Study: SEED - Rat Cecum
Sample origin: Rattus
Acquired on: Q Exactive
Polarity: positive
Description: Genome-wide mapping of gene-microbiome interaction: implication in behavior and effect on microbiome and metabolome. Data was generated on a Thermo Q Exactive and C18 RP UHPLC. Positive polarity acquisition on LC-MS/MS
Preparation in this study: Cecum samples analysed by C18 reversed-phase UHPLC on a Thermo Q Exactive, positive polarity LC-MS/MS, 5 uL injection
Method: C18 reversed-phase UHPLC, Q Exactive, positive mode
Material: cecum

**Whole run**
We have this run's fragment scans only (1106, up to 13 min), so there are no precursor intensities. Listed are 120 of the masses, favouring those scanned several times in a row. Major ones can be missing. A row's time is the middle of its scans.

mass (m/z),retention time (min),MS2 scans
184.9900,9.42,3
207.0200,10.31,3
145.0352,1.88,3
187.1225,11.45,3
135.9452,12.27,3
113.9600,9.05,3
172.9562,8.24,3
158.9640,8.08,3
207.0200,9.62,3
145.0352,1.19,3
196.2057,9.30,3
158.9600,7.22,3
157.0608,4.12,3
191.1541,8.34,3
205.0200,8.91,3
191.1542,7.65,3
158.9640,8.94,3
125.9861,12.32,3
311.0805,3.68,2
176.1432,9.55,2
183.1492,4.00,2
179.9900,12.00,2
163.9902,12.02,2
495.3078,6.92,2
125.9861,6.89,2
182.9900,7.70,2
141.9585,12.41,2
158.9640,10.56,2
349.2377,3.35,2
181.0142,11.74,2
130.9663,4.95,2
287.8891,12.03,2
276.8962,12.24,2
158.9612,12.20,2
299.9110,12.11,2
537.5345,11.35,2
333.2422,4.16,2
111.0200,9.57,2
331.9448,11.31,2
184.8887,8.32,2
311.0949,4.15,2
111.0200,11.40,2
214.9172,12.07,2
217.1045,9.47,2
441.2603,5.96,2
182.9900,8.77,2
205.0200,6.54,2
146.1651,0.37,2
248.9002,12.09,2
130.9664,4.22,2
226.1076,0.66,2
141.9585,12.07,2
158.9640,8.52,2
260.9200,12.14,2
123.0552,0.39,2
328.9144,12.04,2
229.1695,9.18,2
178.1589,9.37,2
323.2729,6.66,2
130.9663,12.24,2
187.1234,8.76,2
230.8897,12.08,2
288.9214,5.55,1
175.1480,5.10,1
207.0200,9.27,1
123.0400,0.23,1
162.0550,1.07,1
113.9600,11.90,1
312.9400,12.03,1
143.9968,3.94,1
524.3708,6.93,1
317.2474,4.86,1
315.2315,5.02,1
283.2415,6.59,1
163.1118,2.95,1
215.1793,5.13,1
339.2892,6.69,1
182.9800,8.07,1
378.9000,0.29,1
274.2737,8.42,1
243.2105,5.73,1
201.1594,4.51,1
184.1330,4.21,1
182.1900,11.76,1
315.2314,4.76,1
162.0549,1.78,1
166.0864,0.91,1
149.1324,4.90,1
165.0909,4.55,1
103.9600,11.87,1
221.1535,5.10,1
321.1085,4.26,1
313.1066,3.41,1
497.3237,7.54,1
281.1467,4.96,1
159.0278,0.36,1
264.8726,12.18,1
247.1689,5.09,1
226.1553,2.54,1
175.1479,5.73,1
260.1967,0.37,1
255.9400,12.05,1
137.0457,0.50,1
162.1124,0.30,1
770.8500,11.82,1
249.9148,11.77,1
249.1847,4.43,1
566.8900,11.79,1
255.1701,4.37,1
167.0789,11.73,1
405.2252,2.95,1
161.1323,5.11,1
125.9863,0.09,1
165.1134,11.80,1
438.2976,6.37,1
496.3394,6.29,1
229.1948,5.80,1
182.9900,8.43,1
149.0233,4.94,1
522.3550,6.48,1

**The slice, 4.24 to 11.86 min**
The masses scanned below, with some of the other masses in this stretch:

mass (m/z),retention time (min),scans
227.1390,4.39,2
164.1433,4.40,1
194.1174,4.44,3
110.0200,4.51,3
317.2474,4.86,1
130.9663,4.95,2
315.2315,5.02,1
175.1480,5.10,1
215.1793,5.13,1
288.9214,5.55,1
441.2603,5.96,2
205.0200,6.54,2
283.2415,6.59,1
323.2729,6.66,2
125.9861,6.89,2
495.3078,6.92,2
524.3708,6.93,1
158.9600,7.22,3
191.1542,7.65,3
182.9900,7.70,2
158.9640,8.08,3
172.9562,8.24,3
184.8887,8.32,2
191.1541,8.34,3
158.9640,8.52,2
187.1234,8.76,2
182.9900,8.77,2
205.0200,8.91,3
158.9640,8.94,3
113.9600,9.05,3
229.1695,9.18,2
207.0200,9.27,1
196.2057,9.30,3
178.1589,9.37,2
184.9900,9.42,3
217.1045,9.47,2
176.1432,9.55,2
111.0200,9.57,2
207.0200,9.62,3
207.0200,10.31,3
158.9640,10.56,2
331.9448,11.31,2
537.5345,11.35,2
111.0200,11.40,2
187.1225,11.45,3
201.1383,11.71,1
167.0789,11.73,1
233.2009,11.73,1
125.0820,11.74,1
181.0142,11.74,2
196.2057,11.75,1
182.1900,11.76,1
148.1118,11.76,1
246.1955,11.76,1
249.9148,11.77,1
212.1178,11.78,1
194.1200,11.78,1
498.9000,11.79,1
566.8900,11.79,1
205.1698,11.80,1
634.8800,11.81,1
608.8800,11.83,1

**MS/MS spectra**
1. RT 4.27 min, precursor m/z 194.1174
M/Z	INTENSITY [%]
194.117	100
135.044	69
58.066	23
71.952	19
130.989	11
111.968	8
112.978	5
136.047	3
Ion C11H16NO2+, likely [M]+ of C11H16NO2; structure open. Estimated probability 0.81.
Peak formulas, by exact mass: m/z 194.117 C11H16NO2+ precursor; m/z 135.044 C8H7O2+ (loss of C3H9N); m/z 58.066 C3H8N+
Candidates for C11H16NO2 [M]+, with the chance of each: (4-carboxyphenyl)methyl-trimethylazanium, C[N+](C)(C)Cc1ccc(C(=O)O)cc1 0.48; (3-carboxyphenyl)methyl-trimethylazanium, C[N+](C)(C)Cc1cccc(C(=O)O)c1 0.03; not listed 0.49

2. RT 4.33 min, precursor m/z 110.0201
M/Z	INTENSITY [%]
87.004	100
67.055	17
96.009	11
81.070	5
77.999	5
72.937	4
Reads as inorganic or metal-containing ion. This scan alone may not settle the call. Estimated probability 0.90.

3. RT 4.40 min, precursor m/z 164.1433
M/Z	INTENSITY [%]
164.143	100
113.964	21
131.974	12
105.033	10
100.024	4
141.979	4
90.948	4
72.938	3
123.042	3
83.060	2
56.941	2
The ion is C11H18N+. This scan alone may not settle the call.

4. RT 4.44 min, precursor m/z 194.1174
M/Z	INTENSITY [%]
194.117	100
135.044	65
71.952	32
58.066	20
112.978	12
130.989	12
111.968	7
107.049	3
Ion C11H16NO2+, likely [M]+ of C11H16NO2; structure open. Estimated probability 0.81.
Peak formulas, by exact mass: m/z 194.117 C11H16NO2+ precursor; m/z 135.044 C8H7O2+ (loss of C3H9N); m/z 107.049 C7H7O+ (loss of C4H9NO); m/z 58.066 C3H8N+
Candidates for C11H16NO2 [M]+, with the chance of each: (4-carboxyphenyl)methyl-trimethylazanium, C[N+](C)(C)Cc1ccc(C(=O)O)cc1 0.48; (3-carboxyphenyl)methyl-trimethylazanium, C[N+](C)(C)Cc1cccc(C(=O)O)c1 0.03; not listed 0.49

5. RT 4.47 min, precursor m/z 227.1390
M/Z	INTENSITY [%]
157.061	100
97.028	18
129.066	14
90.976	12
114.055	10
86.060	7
Likely pentobarbital, CCCC(C)C1(CC)C(=O)NC(=O)NC1=O (C11H18N2O3, [M+H]+). Estimated probability 0.74. Class: Azolidines.
Peak formulas, by exact mass: m/z 157.061 C6H9N2O3+ (loss of C5H10); m/z 129.066 C5H9N2O2+ (loss of C6H10O); m/z 114.055 C5H8NO2+; m/z 97.028 C5H5O2+; m/z 86.060 C4H8NO+
Candidates for C11H18N2O3 [M+H]+, with the chance of each: pentobarbital, CCCC(C)C1(CC)C(=O)NC(=O)NC1=O 0.74; not listed 0.26

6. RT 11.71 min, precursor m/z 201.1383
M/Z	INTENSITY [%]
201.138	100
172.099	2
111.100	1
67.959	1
The ion is C13H17N2+. This scan alone may not settle the call.

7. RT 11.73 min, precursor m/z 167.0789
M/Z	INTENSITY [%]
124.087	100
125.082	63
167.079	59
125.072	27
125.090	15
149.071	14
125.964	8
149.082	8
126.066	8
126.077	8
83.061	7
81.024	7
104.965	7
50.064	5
By mass alone: 126.066 C5H8N3O+, 125.082 C5H9N4+, 83.061 C4H7N2+. No formula scored well. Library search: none.

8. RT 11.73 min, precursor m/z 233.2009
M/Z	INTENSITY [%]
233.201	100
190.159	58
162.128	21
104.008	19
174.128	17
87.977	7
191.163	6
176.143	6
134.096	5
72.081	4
Ion C15H25N2+, likely [M+H]+ of C15H24N2; structure open. Estimated probability 0.83.
Peak formulas, by exact mass: m/z 233.201 C15H25N2+ precursor; m/z 190.159 C13H20N+ (loss of C2H5N); m/z 176.143 C12H18N+ (loss of C3H7N); m/z 174.128 C12H16N+ (loss of C3H9N); m/z 162.128 C11H16N+ (loss of C4H9N); m/z 134.096 C9H12N+ (loss of C6H13N); m/z 72.081 C4H10N+

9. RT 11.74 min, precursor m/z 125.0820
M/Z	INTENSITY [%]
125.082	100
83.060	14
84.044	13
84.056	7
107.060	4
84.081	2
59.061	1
By mass alone: 84.081 C5H10N+, 84.056 C3H6N3+, 84.044 C4H6NO+, 83.060 C4H7N2+, 59.061 C2H7N2+. No formula scored well. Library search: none.

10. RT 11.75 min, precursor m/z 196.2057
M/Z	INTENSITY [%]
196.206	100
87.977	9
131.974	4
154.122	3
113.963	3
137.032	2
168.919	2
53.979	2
The ion is C13H26N+. This scan alone may not settle the call.

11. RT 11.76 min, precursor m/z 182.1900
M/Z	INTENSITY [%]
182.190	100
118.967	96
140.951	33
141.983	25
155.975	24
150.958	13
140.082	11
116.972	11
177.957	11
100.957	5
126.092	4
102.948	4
The ion is C12H24N+. This scan alone may not settle the call. Much of the strong signal is not assigned to this ion.

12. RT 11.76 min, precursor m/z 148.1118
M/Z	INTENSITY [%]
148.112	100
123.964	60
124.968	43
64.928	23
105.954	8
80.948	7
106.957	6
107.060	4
Best ion formula, uncertain: C10H14N+. This spectrum alone may not be enough to confirm it.

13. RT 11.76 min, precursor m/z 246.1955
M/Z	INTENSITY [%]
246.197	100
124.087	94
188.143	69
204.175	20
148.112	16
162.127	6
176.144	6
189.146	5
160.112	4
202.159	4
By mass alone: 148.112 C10H14N+, 124.087 C6H10N3+. No formula scored well. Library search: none.

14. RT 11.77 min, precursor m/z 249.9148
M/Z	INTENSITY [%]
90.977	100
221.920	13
Reads as inorganic or metal-containing ion. Estimated probability 0.80.

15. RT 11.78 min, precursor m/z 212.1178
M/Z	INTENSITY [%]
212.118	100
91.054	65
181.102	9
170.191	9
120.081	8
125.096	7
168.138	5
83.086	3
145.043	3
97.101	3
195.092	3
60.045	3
Formula candidates: C13H14N3+ 0.95. Top candidate: [M+H]+ of C13H13N3. Assuming C13H14N3+: assigned ions: 195.092 C13H11N2+, 120.081 C8H10N+, 91.054 C7H7+. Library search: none.

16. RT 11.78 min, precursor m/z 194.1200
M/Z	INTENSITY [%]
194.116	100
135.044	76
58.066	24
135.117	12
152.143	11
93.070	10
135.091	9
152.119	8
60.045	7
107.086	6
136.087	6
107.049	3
Best ion formula, uncertain: C11H16NO2+. Estimated probability 0.80.
Peak formulas, by exact mass: m/z 194.116 C11H16NO2+ precursor; m/z 135.117 C10H15+ (loss of CHNO2); m/z 135.044 C8H7O2+ (loss of C3H9N); m/z 107.086 C8H11+ (loss of C3H5NO2); m/z 107.049 C7H7O+ (loss of C4H9NO); m/z 93.070 C7H9+; m/z 60.045 C2H6NO+; m/z 58.066 C3H8N+

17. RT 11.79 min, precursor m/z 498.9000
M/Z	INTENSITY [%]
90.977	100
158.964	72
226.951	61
Reads as salt cluster ion. Estimated probability 0.96.

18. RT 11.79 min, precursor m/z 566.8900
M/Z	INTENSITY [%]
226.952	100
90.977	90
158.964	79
Reads as salt cluster ion. Estimated probability 0.80.

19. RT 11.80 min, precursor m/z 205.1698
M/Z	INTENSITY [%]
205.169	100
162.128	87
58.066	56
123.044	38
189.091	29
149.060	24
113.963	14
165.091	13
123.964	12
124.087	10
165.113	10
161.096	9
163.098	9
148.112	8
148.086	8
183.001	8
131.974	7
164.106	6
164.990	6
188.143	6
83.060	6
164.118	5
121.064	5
Best ion formula, uncertain: C13H21N2+.

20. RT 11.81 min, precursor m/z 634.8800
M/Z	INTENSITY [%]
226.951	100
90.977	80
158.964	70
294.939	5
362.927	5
Reads as salt cluster ion. Estimated probability 0.80.

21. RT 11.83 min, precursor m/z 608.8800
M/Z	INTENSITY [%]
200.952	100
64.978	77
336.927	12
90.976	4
Reads as inorganic or metal-containing ion. Estimated probability 0.80.

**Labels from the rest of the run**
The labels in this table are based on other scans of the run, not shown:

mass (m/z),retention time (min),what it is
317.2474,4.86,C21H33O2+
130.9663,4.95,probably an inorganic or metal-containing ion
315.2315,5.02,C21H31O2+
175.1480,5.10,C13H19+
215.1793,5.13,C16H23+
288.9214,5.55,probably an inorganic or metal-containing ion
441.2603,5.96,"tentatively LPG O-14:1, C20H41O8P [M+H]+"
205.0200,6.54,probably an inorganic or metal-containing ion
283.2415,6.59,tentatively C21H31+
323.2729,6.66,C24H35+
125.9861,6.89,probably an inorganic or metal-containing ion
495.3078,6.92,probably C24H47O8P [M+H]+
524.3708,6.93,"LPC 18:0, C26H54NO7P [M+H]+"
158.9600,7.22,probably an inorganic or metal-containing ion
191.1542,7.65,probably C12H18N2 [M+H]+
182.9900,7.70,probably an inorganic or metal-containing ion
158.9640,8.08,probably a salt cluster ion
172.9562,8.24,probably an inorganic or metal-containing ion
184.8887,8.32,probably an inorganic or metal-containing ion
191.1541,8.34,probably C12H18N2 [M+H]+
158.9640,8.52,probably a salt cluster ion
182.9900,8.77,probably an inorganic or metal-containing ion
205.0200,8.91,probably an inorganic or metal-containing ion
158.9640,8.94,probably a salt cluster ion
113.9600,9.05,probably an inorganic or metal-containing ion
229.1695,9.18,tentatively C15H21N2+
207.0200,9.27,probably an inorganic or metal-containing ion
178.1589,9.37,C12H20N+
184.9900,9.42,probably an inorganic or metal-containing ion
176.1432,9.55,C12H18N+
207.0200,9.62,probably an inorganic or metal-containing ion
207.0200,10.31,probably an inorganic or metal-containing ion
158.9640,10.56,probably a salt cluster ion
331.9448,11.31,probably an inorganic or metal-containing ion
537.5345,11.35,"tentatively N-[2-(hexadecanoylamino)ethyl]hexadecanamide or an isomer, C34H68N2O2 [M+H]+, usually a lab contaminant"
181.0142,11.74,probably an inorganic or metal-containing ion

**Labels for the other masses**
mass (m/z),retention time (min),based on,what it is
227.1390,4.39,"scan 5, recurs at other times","likely pentobarbital, C11H18N2O3 [M+H]+ (perhaps background, or a peak's tail)"
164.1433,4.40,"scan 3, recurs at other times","probably C11H18N+ (perhaps background, or a peak's tail)"
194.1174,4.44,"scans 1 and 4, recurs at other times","probably C11H16NO2 [M]+ (perhaps background, or a peak's tail)"
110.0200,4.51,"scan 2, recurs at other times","probably an inorganic or metal-containing ion (perhaps background, or a peak's tail)"
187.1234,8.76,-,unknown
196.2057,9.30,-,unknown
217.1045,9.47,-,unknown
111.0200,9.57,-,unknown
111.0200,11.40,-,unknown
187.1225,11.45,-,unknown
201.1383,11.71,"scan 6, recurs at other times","probably C13H17N2+ (perhaps background, or a peak's tail)"
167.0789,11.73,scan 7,unknown
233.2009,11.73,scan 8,probably C15H24N2 [M+H]+
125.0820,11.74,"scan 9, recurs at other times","unknown (perhaps background, or a peak's tail)"
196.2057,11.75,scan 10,probably C13H26N+
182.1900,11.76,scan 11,probably C12H24N+ (the spectrum may be mixed)
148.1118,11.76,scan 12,tentatively C10H14N+
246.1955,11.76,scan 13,unknown
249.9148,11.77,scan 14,probably an inorganic or metal-containing ion
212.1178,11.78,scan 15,unknown
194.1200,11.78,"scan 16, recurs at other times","tentatively C11H16NO2+ (perhaps background, or a peak's tail)"
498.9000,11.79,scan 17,probably a salt cluster ion
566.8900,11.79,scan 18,probably a salt cluster ion
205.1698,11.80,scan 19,tentatively C13H21N2+
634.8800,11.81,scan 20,probably a salt cluster ion
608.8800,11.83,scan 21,probably an inorganic or metal-containing ion